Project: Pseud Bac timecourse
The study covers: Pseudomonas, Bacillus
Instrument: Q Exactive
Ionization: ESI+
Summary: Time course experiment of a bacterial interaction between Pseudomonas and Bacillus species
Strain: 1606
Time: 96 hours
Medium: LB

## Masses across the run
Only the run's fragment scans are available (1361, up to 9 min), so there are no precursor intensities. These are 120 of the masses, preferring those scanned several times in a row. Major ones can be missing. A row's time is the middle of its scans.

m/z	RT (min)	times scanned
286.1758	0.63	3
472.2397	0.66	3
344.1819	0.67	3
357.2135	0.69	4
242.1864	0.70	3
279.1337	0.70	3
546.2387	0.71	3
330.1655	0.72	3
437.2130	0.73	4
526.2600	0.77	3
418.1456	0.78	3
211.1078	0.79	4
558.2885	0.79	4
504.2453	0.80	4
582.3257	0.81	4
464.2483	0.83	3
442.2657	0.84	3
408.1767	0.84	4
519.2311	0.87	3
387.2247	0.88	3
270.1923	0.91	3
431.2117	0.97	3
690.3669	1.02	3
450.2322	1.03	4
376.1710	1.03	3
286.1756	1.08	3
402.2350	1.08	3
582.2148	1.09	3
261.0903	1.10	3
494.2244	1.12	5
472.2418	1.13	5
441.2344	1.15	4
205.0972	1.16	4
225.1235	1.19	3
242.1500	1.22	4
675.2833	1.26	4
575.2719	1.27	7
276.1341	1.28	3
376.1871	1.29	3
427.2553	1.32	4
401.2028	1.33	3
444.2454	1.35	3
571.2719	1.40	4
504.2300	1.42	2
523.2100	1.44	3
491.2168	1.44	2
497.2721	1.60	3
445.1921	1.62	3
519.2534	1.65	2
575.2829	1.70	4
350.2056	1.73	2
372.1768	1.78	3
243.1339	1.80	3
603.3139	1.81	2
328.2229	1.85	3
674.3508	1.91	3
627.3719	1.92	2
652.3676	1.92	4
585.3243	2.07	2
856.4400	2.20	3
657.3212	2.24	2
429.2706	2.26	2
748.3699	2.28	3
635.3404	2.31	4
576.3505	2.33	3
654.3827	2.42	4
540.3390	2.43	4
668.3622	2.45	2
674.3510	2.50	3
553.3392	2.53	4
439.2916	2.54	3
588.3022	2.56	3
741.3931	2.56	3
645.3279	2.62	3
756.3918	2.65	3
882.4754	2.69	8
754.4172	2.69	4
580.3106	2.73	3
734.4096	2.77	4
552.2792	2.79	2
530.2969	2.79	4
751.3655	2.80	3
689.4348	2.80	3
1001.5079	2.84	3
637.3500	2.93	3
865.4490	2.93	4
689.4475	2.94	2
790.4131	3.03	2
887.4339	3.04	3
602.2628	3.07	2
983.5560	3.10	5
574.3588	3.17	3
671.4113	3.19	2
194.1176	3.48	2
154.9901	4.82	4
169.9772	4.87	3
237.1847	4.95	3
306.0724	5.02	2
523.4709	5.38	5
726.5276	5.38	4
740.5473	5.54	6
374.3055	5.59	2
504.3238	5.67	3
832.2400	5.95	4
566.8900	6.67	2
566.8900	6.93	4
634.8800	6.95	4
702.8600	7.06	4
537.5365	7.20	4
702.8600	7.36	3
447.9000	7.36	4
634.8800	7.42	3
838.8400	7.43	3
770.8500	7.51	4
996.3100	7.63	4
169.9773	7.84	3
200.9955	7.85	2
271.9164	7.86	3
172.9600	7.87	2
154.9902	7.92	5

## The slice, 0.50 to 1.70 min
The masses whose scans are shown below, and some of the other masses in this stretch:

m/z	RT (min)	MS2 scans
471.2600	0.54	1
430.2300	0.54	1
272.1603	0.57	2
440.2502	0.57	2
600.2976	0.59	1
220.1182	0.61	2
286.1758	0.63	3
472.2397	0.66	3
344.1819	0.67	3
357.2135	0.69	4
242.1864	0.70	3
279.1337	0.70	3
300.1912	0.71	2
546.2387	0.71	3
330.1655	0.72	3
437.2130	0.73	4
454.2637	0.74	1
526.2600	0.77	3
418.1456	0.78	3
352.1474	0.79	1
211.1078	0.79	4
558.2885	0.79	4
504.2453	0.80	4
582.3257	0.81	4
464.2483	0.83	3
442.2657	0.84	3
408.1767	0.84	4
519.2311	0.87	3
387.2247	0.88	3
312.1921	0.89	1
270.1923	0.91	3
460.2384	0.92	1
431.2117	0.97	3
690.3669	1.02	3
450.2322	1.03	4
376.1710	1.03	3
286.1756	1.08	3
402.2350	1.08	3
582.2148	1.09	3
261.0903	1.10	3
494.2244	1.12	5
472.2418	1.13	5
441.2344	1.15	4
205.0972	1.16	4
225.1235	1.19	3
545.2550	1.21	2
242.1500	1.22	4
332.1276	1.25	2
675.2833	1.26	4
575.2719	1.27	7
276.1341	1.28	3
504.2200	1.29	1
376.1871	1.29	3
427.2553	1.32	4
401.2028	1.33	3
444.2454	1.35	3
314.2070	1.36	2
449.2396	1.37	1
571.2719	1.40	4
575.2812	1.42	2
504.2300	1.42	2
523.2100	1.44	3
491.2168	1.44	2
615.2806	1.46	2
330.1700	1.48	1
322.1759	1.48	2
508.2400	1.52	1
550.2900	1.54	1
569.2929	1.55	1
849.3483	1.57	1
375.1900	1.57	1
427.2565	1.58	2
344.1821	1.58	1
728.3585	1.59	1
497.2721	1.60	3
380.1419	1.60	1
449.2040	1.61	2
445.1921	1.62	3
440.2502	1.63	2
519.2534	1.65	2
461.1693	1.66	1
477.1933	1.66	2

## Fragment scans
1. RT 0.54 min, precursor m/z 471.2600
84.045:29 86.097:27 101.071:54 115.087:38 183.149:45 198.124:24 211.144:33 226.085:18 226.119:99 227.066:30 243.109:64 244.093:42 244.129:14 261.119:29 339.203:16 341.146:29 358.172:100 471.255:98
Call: Low-mass fragments fit 115.087 C5H11N2O+, 101.071 C4H9N2O+, 86.097 C5H12N+, 84.045 C4H6NO+.

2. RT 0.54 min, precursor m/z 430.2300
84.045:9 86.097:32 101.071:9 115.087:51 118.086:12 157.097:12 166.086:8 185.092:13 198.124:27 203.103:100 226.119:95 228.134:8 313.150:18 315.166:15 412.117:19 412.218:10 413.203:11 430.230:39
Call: Likely formula C18H31N5O7 ([M+H]+, ion C18H32N5O7+). Estimated probability 0.96.
Peaks: 84.045 = C4H6NO+; 86.097 = C5H12N+; 101.071 = C4H9N2O+; 115.087 = C5H11N2O+; 118.086 = C5H12NO2+; 157.097 = C7H13N2O2+; 166.086 = C9H12NO2+; 185.092 = C8H13N2O3+; 198.124 = C9H16N3O2+; 203.103 = C8H15N2O4+; 226.119 = C10H16N3O3+; 228.134 = C10H18N3O3+; 313.150 = C13H21N4O5+; 315.166 = C13H23N4O5+; 412.218 = C18H30N5O6+; 413.203 = C18H29N4O7+; 430.230 = precursor
Possible structures for C18H31N5O7 [M+H]+ (probability): CC(C)C(NC(=O)C(CO)NC(=O)C(CCC(N)=O)NC(=O)C1CCCN1)C(=O)O (in silico): 18%; none of these: 82%

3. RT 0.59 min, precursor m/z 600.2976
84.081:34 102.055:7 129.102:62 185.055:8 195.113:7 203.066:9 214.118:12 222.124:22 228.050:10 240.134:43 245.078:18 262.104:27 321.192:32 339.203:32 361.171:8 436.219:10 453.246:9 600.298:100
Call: Likely formula C25H41N7O10 ([M+H]+, ion C25H42N7O10+). Estimated probability 0.98. Likely class: Peptidomimetics.
Peaks: 84.081 = C5H10N+; 102.055 = C4H8NO2+; 129.102 = C6H13N2O+; 185.055 = C7H9N2O4+; 195.113 = C10H15N2O2+; 203.066 = C7H11N2O5+; 214.118 = C9H16N3O3+; 222.124 = C11H16N3O2+; 228.050 = C9H10NO6+; 240.134 = C11H18N3O3+; 361.171 = C14H25N4O7+; 600.298 = precursor
Possible structures for C25H41N7O10 [M+H]+ (probability): CC(C)C(NC(=O)C(CCCCN)NC(=O)C1CCC(=O)N1)C(=O)NC(CC(N)=O)C(=O)NC(CCC(=O)O)C(=O)O (in silico): 13%; none of these: 87%

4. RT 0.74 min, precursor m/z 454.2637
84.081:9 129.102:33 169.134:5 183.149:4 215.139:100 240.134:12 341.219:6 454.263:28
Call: Likely formula C21H35N5O6 ([M+H]+, ion C21H36N5O6+). Estimated probability 0.96. Likely class: Polypeptides.
Peaks: 84.081 = C5H10N+; 129.102 = C6H13N2O+; 169.134 = C9H17N2O+; 183.149 = C10H19N2O+; 215.139 = C10H19N2O3+; 240.134 = C11H18N3O3+; 341.219 = C16H29N4O4+; 454.263 = precursor
Possible structures for C21H35N5O6 [M+H]+ (probability): CC(C)C(NC(=O)C1CCCN1C(=O)C(CCCCN)NC(=O)C1CCC(=O)N1)C(=O)O (in silico): 22%; none of these: 78%

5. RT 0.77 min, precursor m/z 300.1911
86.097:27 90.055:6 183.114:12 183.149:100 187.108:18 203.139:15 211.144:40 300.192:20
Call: Likely formula C14H25N3O4 ([M+H]+, ion C14H26N3O4+). Estimated probability 0.91.
Peaks: 86.097 = C5H12N+; 90.055 = C3H8NO2+; 183.149 = C10H19N2O+; 187.108 = C8H15N2O3+; 203.139 = C9H19N2O3+; 211.144 = C11H19N2O2+; 300.192 = precursor

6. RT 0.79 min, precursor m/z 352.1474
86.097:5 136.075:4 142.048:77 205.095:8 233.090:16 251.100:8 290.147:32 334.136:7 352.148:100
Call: Likely formula C14H23N3O6 ([M+Na]+, ion C14H23N3NaO6+). Estimated probability 0.96.
Peaks: 86.097 = C5H12N+; 136.075 = C8H10NO+; 142.048 = C4H9NNaO3+; 205.095 = C9H14N2NaO2+; 233.090 = C10H14N2NaO3+; 251.100 = C10H16N2NaO4+; 290.147 = C13H21N3NaO3+; 334.136 = C14H21N3NaO5+; 352.148 = precursor
Possible structures for C14H23N3O6 [M+Na]+ (probability): CC(C)C(NC(=O)C1CCC(=O)N1)C(=O)NC(C(=O)O)C(C)O (in silico): 16%; none of these: 84%

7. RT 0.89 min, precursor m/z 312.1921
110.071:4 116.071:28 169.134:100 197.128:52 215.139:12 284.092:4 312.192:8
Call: Likely formula C15H25N3O4 ([M+H]+, ion C15H26N3O4+). Estimated probability 0.99. Likely class: Carboxylic acids and derivatives.
Peaks: 110.071 = C5H8N3+; 116.071 = C5H10NO2+; 169.134 = C9H17N2O+; 197.128 = C10H17N2O2+; 215.139 = C10H19N2O3+; 312.192 = precursor
Possible structures for C15H25N3O4 [M+H]+ (probability): Pro-Val-Pro, CC(C)C(NC(=O)C1CCCN1)C(=O)N1CCCC1C(=O)O: 48%; Val-pro-pro, CC(C)C(N)C(=O)N1CCCC1C(=O)N1CCCC1C(=O)O: 11%; none of these: 41%

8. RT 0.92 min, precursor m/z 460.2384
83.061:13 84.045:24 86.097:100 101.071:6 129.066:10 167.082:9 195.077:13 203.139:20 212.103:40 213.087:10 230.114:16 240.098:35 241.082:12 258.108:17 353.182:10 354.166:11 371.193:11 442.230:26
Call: Likely formula C19H33N5O8 ([M+H]+, ion C19H34N5O8+). Estimated probability 0.99. Likely class: Polypeptides.
Peaks: 83.061 = C4H7N2+; 84.045 = C4H6NO+; 86.097 = C5H12N+; 101.071 = C4H9N2O+; 129.066 = C5H9N2O2+; 167.082 = C8H11N2O2+; 195.077 = C9H11N2O3+; 203.139 = C9H19N2O3+; 212.103 = C9H14N3O3+; 213.087 = C9H13N2O4+; 230.114 = C9H16N3O4+; 240.098 = C10H14N3O4+; 241.082 = C10H13N2O5+; 258.108 = C10H16N3O5+; 353.182 = C16H25N4O5+; 354.166 = C16H24N3O6+; 371.193 = C16H27N4O6+; 442.230 = C19H32N5O7+

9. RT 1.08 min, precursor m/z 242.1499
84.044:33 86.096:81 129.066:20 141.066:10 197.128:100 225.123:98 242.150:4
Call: Ion formula C11H20N3O3+; adduct and structure open. Estimated probability 1.00. Likely class: Carboxylic acids and derivatives.
Peaks: 84.044 = C4H6NO+; 86.096 = C5H12N+; 129.066 = C5H9N2O2+; 141.066 = C6H9N2O2+; 197.128 = C10H17N2O2+; 225.123 = C11H17N2O3+; 242.150 = precursor

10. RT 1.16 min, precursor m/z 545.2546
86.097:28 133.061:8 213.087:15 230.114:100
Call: Ion formula C22H37N6O10+; adduct and structure open. Estimated probability 0.90.
Peaks: 86.097 = C5H12N+; 133.061 = C4H9N2O3+; 213.087 = C9H13N2O4+; 230.114 = C9H16N3O4+

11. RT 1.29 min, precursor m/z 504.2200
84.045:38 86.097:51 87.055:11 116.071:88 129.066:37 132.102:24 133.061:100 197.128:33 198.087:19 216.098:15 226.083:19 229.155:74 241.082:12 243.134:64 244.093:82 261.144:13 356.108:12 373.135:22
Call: Low-mass fragments fit 132.102 C6H14NO2+, 129.066 C5H9N2O2+, 116.071 C5H10NO2+, 87.055 C3H7N2O+, 86.097 C5H12N+, 84.045 C4H6NO+.

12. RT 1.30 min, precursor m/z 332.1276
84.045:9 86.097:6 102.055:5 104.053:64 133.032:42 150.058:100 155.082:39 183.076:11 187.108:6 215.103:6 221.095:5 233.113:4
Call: [M+H-H2O]+ of C13H23N3O6S; a weak lead is Glu-Ala-Met, CSCCC(NC(=O)C(C)NC(=O)C(N)CCC(=O)O)C(=O)O or something close to it. Estimated probability 0.50.
Peaks: 84.045 = C4H6NO+; 86.097 = C5H12N+; 102.055 = C4H8NO2+; 104.053 = C4H10NS+; 133.032 = C5H9O2S+; 150.058 = C5H12NO2S+; 155.082 = C7H11N2O2+; 183.076 = C8H11N2O3+; 187.108 = C8H15N2O3+; 215.103 = C9H15N2O4+; 221.095 = C8H17N2O3S+; 233.113 = C9H17N2O5+
Possible structures (probability): Glu-Ala-Met, CSCCC(NC(=O)C(C)NC(=O)C(N)CCC(=O)O)C(=O)O as [M+H-H2O]+: 29%; CSCCC(NC(=O)C(C)NC(=O)C1CCC(=O)N1)C(=O)O as [M+H]+ (in silico): 10%; none of these: 61%

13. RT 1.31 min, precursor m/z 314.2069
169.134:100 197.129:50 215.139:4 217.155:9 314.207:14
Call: [M+H]+ of C15H27N3O4; probably Pro-Val-Val, CC(C)C(NC(=O)C(NC(=O)C1CCCN1)C(C)C)C(=O)O or a near isomer. Estimated probability 0.79. Likely class: Polypeptides.
Peaks: 169.134 = C9H17N2O+; 197.129 = C10H17N2O2+; 215.139 = C10H19N2O3+; 217.155 = C10H21N2O3+; 314.207 = precursor

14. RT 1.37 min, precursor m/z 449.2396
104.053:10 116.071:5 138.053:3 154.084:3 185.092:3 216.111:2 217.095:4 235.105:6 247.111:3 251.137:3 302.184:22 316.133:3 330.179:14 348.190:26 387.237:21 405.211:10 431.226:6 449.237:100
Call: Likely formula C20H34N4O6 ([M+Na]+, ion C20H34N4NaO6+). Estimated probability 0.98. Likely class: Polypeptides.
Peaks: 116.071 = C5H10NO2+; 138.053 = C5H9NNaO2+; 154.084 = C6H13NNaO2+; 185.092 = C8H13N2O3+; 216.111 = C10H15N3NaO+; 217.095 = C10H14N2NaO2+; 235.105 = C10H16N2NaO3+; 247.111 = C18H15O+; 251.137 = C11H20N2NaO3+; 302.184 = C15H25N3NaO2+; 330.179 = C16H25N3NaO3+; 348.190 = C16H27N3NaO4+; 387.237 = C19H32N4NaO3+; 405.211 = C18H30N4NaO5+; 431.226 = C20H32N4NaO5+; 449.237 = precursor

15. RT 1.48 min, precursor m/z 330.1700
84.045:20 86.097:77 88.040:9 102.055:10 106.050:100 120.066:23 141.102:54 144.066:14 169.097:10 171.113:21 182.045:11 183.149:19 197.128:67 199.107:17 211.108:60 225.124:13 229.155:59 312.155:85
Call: Low-mass fragments fit 171.113 C8H15N2O2+, 144.066 C6H10NO3+, 141.102 C7H13N2O+, 120.066 C4H10NO3+, 106.050 C3H8NO3+, 102.055 C4H8NO2+, 88.040 C3H6NO2+, 86.097 C5H12N+, 84.045 C4H6NO+.

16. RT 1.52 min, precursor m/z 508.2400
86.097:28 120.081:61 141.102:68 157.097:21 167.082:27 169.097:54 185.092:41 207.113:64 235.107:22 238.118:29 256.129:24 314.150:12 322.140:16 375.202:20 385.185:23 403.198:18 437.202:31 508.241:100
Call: Likely formula C23H33N5O8 ([M+H]+, ion C23H34N5O8+). Estimated probability 0.98. Likely class: Polypeptides.
Peaks: 86.097 = C5H12N+; 120.081 = C8H10N+; 141.102 = C7H13N2O+; 157.097 = C7H13N2O2+; 167.082 = C8H11N2O2+; 169.097 = C8H13N2O2+; 185.092 = C8H13N2O3+; 207.113 = C11H15N2O2+; 235.107 = C12H15N2O3+; 238.118 = C11H16N3O3+; 256.129 = C11H18N3O4+; 314.150 = C17H20N3O3+; 322.140 = C15H20N3O5+; 403.198 = C20H27N4O5+; 437.202 = C20H29N4O7+; 508.241 = precursor
Possible structures for C23H33N5O8 [M+H]+ (probability): CC(N)C(=O)N1CCCC1C(=O)NC(CO)C(=O)NC(Cc1ccccc1)C(=O)NC(CO)C(=O)O (in silico): 20%; none of these: 80%

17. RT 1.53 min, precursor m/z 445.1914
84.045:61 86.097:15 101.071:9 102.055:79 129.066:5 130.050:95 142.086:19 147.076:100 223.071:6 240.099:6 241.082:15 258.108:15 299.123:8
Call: Likely magnesium adduct ion: MgC16H36NO9Cl+. Estimated probability 0.55.

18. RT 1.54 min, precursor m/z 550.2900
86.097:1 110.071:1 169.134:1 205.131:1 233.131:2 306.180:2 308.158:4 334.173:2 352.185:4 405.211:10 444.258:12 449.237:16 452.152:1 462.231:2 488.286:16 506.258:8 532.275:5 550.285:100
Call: Low-mass fragments fit 169.134 C9H17N2O+, 86.097 C5H12N+.

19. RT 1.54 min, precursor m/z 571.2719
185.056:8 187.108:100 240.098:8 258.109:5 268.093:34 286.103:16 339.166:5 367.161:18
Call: Likely formula C24H38N6O10 ([M+H]+, ion C24H39N6O10+). Estimated probability 0.83.
Peaks: 185.056 = C7H9N2O4+; 187.108 = C8H15N2O3+; 240.098 = C10H14N3O4+; 258.109 = C10H16N3O5+; 268.093 = C11H14N3O5+; 286.103 = C11H16N3O6+

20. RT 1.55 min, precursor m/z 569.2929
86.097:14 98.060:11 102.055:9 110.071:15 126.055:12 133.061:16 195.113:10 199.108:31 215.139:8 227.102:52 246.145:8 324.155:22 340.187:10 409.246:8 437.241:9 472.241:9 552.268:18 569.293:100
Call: Likely formula C25H40N6O9 ([M+H]+, ion C25H41N6O9+). Estimated probability 0.86. Likely class: Polypeptides.
Peaks: 86.097 = C5H12N+; 98.060 = C5H8NO+; 102.055 = C4H8NO2+; 110.071 = C5H8N3+; 126.055 = C6H8NO2+; 133.061 = C4H9N2O3+; 195.113 = C10H15N2O2+; 199.108 = C9H15N2O3+; 215.139 = C10H19N2O3+; 227.102 = C10H15N2O4+; 246.145 = C10H20N3O4+; 324.155 = C15H22N3O5+; 340.187 = C16H26N3O5+; 472.241 = C20H34N5O8+; 552.268 = C25H38N5O9+; 569.293 = precursor
Possible structures for C25H40N6O9 [M+H]+ (probability): CCC(C)C(NC(=O)C(CCC(=O)O)NC(=O)C1CCCN1C(=O)C1CCCN1)C(=O)NC(CC(N)=O)C(=O)O: 20%; CC(C)CC(NC(=O)C(CCC(=O)O)NC(=O)C1CCCN1C(=O)C1CCCN1)C(=O)NC(CC(N)=O)C(=O)O (in silico): 4%; none of these: 76%

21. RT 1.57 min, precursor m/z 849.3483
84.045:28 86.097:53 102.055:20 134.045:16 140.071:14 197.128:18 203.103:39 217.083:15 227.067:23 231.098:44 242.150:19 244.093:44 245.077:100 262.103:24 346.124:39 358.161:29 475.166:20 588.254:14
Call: Likely formula C33H52N8O18 ([M+H]+, ion C33H53N8O18+). Estimated probability 0.86.
Peaks: 84.045 = C4H6NO+; 86.097 = C5H12N+; 102.055 = C4H8NO2+; 134.045 = C4H8NO4+; 140.071 = C7H10NO2+; 197.128 = C10H17N2O2+; 203.103 = C8H15N2O4+; 217.083 = C9H9N6O+; 242.150 = C11H20N3O3+; 262.103 = C9H16N3O6+

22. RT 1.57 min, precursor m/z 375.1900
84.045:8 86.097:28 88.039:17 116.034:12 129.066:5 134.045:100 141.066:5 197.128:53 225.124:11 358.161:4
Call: Ranked ion formulas (unconfirmed): C20H27N2O5+ 0.60. Assuming C20H27N2O5+: assigned product ions: 225.124 C11H17N2O3+, 197.128 C10H17N2O2+, 141.066 C6H9N2O2+, 134.045 C4H8NO4+, 129.066 C5H9N2O2+, 116.034 C4H6NO3+, 88.039 C3H6NO2+, 86.097 C5H12N+, 84.045 C4H6NO+.

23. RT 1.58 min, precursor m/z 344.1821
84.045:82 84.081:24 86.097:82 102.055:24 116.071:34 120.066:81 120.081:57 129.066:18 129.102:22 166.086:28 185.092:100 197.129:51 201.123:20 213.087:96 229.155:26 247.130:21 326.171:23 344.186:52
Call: Precursor loses H2O to 326.171. Ranked ion formulas (unconfirmed): C15H26N3O6+ 0.83. The first would be C15H25N3O6 as [M+H]+. Assuming C15H26N3O6+: fragment formulas: 326.171 C15H24N3O5+, 247.130 C10H19N2O5+, 229.155 C11H21N2O3+, 213.087 C9H13N2O4+, 201.123 C9H17N2O3+, 197.129 C10H17N2O2+, 185.092 C8H13N2O3+, 166.086 C9H12NO2+, 129.102 C6H13N2O+, 129.066 C5H9N2O2+, 120.081 C8H10N+, 120.066 C4H10NO3+, 116.071 C5H10NO2+, 102.055 C4H8NO2+, 86.097 C5H12N+, 84.081 C5H10N+, 84.045 C4H6NO+.

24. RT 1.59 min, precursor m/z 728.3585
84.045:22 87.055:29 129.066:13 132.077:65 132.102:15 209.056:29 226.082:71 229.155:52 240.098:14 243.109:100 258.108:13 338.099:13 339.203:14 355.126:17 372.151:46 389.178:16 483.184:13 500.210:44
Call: Likely formula C30H49N9O12 ([M+H]+, ion C30H50N9O12+). Estimated probability 0.79.
Peaks: 84.045 = C4H6NO+; 87.055 = C3H7N2O+; 129.066 = C5H9N2O2+; 132.077 = C4H10N3O2+; 132.102 = C6H14NO2+; 209.056 = C9H9N2O4+; 229.155 = C11H21N2O3+; 240.098 = C10H14N3O4+; 258.108 = C10H16N3O5+; 500.210 = C19H30N7O9+

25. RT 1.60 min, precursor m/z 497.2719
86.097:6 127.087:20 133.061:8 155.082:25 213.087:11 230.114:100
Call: [M+H]+ of C22H36N6O7; a weak lead is CCC(C)C(NC(=O)C1CCCN1C(=O)CN)C(=O)N1CCCC1C(=O)NC(CC(N)=O)C(=O)O or something close to it. Estimated probability 0.52. Likely class: Polypeptides.
Peaks: 86.097 = C5H12N+; 127.087 = C6H11N2O+; 133.061 = C4H9N2O3+; 155.082 = C7H11N2O2+; 213.087 = C9H13N2O4+; 230.114 = C9H16N3O4+

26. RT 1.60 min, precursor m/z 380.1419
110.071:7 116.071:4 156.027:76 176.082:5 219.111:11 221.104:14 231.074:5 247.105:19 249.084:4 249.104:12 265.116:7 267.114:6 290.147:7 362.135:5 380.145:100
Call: Likely formula C15H23N3O7 ([M+Na]+, ion C15H23N3NaO7+). Estimated probability 0.97.
Peaks: 110.071 = C5H8N3+; 116.071 = C5H10NO2+; 156.027 = C4H7NNaO4+; 176.082 = C9H10N3O+; 219.111 = C10H16N2NaO2+; 221.104 = C12H15NO3+•; 231.074 = C10H12N2NaO3+; 247.105 = C11H16N2NaO3+; 249.084 = C10H14N2NaO4+; 265.116 = C11H18N2NaO4+; 290.147 = C13H21N3NaO3+; 380.145 = precursor

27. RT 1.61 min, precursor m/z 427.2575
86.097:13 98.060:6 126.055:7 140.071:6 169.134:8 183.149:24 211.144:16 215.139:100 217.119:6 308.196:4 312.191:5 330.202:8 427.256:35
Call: Ion formula probably C20H35N4O6+. May be an in-source fragment. Estimated probability 0.83.
Peaks: 86.097 = C5H12N+; 98.060 = C5H8NO+; 126.055 = C6H8NO2+; 140.071 = C7H10NO2+; 169.134 = C9H17N2O+; 183.149 = C10H19N2O+; 211.144 = C11H19N2O2+; 215.139 = C10H19N2O3+; 217.119 = C9H17N2O4+; 308.196 = C16H26N3O3+; 312.191 = C15H26N3O4+; 330.202 = C15H28N3O5+; 427.256 = precursor

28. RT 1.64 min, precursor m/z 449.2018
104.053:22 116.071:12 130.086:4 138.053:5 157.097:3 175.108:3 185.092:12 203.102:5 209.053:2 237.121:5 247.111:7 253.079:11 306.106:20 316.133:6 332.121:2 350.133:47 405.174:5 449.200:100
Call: Likely formula C19H30N4O7 ([M+Na]+, ion C19H30N4NaO7+). Estimated probability 0.93. Likely class: Polypeptides.
Peaks: 116.071 = C5H10NO2+; 130.086 = C6H12NO2+; 138.053 = C5H9NNaO2+; 157.097 = C7H13N2O2+; 175.108 = C7H15N2O3+; 185.092 = C8H13N2O3+; 203.102 = C8H15N2O4+; 209.053 = C7H10N2NaO4+; 237.121 = C10H18N2NaO3+; 253.079 = C9H14N2NaO5+; 306.106 = C12H17N3NaO5+; 332.121 = C14H19N3NaO5+; 350.133 = C14H21N3NaO6+; 405.174 = C17H26N4NaO6+; 449.200 = precursor
Possible structures for C19H30N4O7 [M+Na]+ (probability): CC(C)C(NC(=O)C1CCCN1C(=O)C(NC(=O)C1CCC(=O)N1)C(C)O)C(=O)O (in silico): 15%; none of these: 85%

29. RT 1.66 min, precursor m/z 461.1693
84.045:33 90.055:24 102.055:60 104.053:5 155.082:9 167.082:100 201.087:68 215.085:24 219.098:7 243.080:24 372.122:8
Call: Likely formula C18H28N4O8S ([M+H]+, ion C18H29N4O8S+). Estimated probability 0.96. Likely class: Polypeptides.
Peaks: 84.045 = C4H6NO+; 90.055 = C3H8NO2+; 102.055 = C4H8NO2+; 104.053 = C4H10NS+; 155.082 = C7H11N2O2+; 167.082 = C8H11N2O2+; 201.087 = C8H13N2O4+; 219.098 = C8H15N2O5+; 372.122 = C15H22N3O6S+
Possible structures (probability): CSCCC(NC(=O)C1CCC(=O)N1)C(=O)NC(CCC(=O)O)C(=O)NC(C)C(=O)O as [M+H]+ (in silico): 17%; CSCCC(NC(=O)C(N)CCC(=O)O)C(=O)NC(CCC(=O)O)C(=O)NC(C)C(=O)O as [M+H-H2O]+ (in silico): 3%; none of these: 80%

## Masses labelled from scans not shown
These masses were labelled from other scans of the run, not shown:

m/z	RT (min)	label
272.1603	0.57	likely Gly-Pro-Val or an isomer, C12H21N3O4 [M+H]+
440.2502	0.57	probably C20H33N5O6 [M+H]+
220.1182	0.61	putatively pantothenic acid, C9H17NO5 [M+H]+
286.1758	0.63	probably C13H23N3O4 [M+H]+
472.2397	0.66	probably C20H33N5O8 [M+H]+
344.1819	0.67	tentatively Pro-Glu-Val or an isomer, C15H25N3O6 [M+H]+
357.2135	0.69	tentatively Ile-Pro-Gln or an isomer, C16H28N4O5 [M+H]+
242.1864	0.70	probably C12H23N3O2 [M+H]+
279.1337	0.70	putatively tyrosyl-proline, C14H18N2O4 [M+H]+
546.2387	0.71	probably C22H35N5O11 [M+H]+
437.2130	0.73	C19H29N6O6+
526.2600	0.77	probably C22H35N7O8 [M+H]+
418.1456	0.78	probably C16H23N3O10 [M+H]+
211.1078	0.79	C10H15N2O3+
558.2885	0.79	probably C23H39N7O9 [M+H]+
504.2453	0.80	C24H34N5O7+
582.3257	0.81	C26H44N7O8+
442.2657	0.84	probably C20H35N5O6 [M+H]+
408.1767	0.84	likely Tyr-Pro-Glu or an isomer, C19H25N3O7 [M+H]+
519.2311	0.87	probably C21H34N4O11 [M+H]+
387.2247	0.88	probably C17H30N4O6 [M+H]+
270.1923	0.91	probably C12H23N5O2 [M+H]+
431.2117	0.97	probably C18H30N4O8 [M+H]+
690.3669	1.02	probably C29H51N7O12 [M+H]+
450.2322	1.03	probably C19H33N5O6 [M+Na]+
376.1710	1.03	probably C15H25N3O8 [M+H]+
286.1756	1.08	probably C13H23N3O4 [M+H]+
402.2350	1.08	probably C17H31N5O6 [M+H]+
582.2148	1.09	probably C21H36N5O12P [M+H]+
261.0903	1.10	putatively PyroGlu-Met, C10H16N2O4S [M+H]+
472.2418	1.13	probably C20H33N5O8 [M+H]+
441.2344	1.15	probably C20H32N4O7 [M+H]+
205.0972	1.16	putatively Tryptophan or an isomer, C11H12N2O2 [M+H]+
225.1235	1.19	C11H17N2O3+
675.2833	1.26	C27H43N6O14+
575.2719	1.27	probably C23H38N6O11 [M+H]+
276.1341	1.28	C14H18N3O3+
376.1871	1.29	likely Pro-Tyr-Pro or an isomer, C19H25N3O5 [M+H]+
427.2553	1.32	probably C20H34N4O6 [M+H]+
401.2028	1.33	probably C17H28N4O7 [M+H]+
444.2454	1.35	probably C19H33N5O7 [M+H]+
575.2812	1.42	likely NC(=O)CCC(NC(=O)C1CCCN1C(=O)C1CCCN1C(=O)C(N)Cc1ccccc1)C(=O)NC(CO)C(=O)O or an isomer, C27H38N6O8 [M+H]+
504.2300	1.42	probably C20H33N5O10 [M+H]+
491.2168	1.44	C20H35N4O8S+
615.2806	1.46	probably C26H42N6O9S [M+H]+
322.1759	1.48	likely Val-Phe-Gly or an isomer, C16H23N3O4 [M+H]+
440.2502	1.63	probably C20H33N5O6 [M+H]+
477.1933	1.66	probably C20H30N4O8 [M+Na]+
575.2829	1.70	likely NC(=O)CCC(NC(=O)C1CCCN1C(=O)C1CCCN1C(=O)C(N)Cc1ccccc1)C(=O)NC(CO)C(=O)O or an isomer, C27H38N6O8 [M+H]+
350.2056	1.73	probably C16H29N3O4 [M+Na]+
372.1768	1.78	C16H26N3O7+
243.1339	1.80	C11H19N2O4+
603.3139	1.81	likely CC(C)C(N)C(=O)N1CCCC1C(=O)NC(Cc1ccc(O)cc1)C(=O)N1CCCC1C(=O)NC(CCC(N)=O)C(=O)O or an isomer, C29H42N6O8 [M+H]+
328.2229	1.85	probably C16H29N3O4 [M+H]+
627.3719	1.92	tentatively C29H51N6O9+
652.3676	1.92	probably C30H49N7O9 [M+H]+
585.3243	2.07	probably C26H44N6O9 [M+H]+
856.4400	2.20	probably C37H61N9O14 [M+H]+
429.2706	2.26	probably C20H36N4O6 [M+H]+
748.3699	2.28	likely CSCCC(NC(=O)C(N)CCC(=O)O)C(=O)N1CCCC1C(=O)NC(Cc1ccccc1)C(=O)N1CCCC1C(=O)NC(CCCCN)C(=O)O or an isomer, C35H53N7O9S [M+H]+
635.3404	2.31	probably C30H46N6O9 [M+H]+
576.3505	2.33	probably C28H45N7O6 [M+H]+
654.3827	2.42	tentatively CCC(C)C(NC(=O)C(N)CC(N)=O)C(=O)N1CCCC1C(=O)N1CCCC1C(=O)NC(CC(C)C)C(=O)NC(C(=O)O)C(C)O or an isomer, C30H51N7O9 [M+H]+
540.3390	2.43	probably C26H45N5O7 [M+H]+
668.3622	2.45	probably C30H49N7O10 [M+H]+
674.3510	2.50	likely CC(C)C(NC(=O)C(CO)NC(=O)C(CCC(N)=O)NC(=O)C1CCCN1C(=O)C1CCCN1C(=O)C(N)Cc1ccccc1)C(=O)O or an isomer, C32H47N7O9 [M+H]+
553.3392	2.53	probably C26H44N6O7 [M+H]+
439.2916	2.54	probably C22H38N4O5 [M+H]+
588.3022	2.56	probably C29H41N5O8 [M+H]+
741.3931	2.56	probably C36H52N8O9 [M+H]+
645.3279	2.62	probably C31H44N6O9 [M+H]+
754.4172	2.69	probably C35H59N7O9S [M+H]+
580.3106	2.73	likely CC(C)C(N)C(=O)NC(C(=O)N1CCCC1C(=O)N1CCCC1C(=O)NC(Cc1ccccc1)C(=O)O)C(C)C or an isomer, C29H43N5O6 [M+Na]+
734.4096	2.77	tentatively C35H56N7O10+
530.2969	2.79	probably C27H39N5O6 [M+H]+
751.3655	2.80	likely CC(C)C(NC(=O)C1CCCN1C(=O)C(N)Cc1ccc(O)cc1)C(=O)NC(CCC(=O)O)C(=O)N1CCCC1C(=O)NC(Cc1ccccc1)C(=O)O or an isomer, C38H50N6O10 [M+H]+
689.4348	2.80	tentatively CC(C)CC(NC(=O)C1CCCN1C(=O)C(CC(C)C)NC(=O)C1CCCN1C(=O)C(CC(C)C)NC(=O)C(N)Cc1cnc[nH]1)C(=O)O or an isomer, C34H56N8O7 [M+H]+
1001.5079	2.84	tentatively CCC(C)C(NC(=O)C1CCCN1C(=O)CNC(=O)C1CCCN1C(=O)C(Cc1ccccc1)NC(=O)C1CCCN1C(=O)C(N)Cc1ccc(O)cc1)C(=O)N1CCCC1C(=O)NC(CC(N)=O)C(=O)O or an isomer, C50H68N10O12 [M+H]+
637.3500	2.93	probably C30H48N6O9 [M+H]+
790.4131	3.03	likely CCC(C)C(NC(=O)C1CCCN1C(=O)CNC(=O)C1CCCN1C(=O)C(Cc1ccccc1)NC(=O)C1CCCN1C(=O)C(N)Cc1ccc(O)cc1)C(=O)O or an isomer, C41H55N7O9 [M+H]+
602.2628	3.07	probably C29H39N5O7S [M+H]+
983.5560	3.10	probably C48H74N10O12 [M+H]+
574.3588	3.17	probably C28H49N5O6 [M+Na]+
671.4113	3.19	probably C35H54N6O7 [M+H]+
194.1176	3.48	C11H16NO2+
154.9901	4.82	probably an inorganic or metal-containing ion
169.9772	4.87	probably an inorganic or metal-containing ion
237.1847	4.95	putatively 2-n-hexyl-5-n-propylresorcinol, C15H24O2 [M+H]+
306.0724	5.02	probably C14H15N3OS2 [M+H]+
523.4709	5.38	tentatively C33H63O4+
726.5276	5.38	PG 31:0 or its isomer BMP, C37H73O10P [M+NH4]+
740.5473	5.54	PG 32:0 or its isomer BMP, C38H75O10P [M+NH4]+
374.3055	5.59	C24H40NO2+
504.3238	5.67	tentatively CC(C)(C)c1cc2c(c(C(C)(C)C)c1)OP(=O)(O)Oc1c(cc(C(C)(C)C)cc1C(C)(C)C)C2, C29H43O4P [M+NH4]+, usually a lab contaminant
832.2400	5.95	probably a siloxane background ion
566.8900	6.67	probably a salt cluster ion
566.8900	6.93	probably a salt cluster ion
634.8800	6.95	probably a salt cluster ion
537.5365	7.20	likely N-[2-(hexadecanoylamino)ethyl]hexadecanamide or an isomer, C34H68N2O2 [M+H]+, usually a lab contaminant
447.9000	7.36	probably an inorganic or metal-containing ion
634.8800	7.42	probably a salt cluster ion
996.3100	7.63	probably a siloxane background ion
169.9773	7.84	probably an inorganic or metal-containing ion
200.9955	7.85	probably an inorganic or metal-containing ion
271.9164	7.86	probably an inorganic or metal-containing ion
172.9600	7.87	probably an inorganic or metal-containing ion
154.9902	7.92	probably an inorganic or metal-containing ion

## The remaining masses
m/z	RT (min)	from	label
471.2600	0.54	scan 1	unknown
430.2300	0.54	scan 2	probably C18H31N5O7 [M+H]+
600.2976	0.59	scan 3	probably C25H41N7O10 [M+H]+
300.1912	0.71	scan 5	probably C14H25N3O4 [M+H]+
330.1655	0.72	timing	probably [M+H]+ of the molecule that gives 352.1474 (C14H23N3O6)
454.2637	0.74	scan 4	probably C21H35N5O6 [M+H]+
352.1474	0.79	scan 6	probably C14H23N3O6 [M+Na]+
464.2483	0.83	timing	probably [M+Na]+ of the molecule that gives 442.2657 (C20H35N5O6)
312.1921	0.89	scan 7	probably C15H25N3O4 [M+H]+
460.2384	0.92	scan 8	probably C19H33N5O8 [M+H]+
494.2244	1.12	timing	probably [M+Na]+ of the molecule that gives 472.2418 (C20H33N5O8)
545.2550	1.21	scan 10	C22H37N6O10+
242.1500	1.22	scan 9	C11H20N3O3+
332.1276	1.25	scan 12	tentatively Glu-Ala-Met or an isomer, C13H23N3O6S [M+H-H2O]+
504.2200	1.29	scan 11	unknown
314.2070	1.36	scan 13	likely Pro-Val-Val or an isomer, C15H27N3O4 [M+H]+
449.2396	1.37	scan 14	probably C20H34N4O6 [M+Na]+
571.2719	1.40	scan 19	probably C24H38N6O10 [M+H]+
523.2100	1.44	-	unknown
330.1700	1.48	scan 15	unknown
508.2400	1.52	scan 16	probably C23H33N5O8 [M+H]+
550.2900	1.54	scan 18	unknown
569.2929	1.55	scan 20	probably C25H40N6O9 [M+H]+
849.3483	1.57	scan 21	probably C33H52N8O18 [M+H]+
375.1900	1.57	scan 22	unknown
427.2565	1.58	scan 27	tentatively C20H35N4O6+
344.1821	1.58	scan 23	unknown
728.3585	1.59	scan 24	probably C30H49N9O12 [M+H]+
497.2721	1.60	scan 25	tentatively CCC(C)C(NC(=O)C1CCCN1C(=O)CN)C(=O)N1CCCC1C(=O)NC(CC(N)=O)C(=O)O or an isomer, C22H36N6O7 [M+H]+
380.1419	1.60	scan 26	probably C15H23N3O7 [M+Na]+
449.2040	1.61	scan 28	probably C19H30N4O7 [M+Na]+
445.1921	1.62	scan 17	probably a magnesium adduct ion
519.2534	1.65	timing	probably [M+Na]+ of the molecule that gives 497.2721 (C22H36N6O7)
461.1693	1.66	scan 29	probably C18H28N4O8S [M+H]+
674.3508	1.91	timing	probably [M+Na]+ of the molecule that gives 652.3676 (C30H49N7O9)
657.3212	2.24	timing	probably [M+Na]+ of the molecule that gives 635.3404 (C30H46N6O9)
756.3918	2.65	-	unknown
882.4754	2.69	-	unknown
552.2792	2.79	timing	probably [M+Na]+ of the molecule that gives 530.2969 (C27H39N5O6)
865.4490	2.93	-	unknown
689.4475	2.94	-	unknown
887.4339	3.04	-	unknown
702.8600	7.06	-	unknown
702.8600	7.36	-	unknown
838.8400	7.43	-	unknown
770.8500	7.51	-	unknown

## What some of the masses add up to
- At 0.79 min, 2 masses probably come from one molecule, C14H23N3O6: 352.1474 [M+Na]+ and 330.1655 [M+H]+.
- At 0.84 min, 2 masses probably come from one molecule, C20H35N5O6: 442.2657 [M+H]+ and 464.2483 [M+Na]+.
- At 1.13 min, 2 masses probably come from one molecule, C20H33N5O8: 472.2418 [M+H]+ and 494.2244 [M+Na]+.
- At 1.60 min, 2 masses probably come from one molecule, tentatively CCC(C)C(NC(=O)C1CCCN1C(=O)CN)C(=O)N1CCCC1C(=O)NC(CC(N)=O)C(=O)O or an isomer (C22H36N6O7): 497.2721 [M+H]+ and 519.2534 [M+Na]+.
- At 1.92 min, 2 masses probably come from one molecule, C30H49N7O9: 652.3676 [M+H]+ and 674.3508 [M+Na]+.
- At 2.31 min, 2 masses probably come from one molecule, C30H46N6O9: 635.3404 [M+H]+ and 657.3212 [M+Na]+.
- At 2.79 min, 2 masses probably come from one molecule, C27H39N5O6: 530.2969 [M+H]+ and 552.2792 [M+Na]+.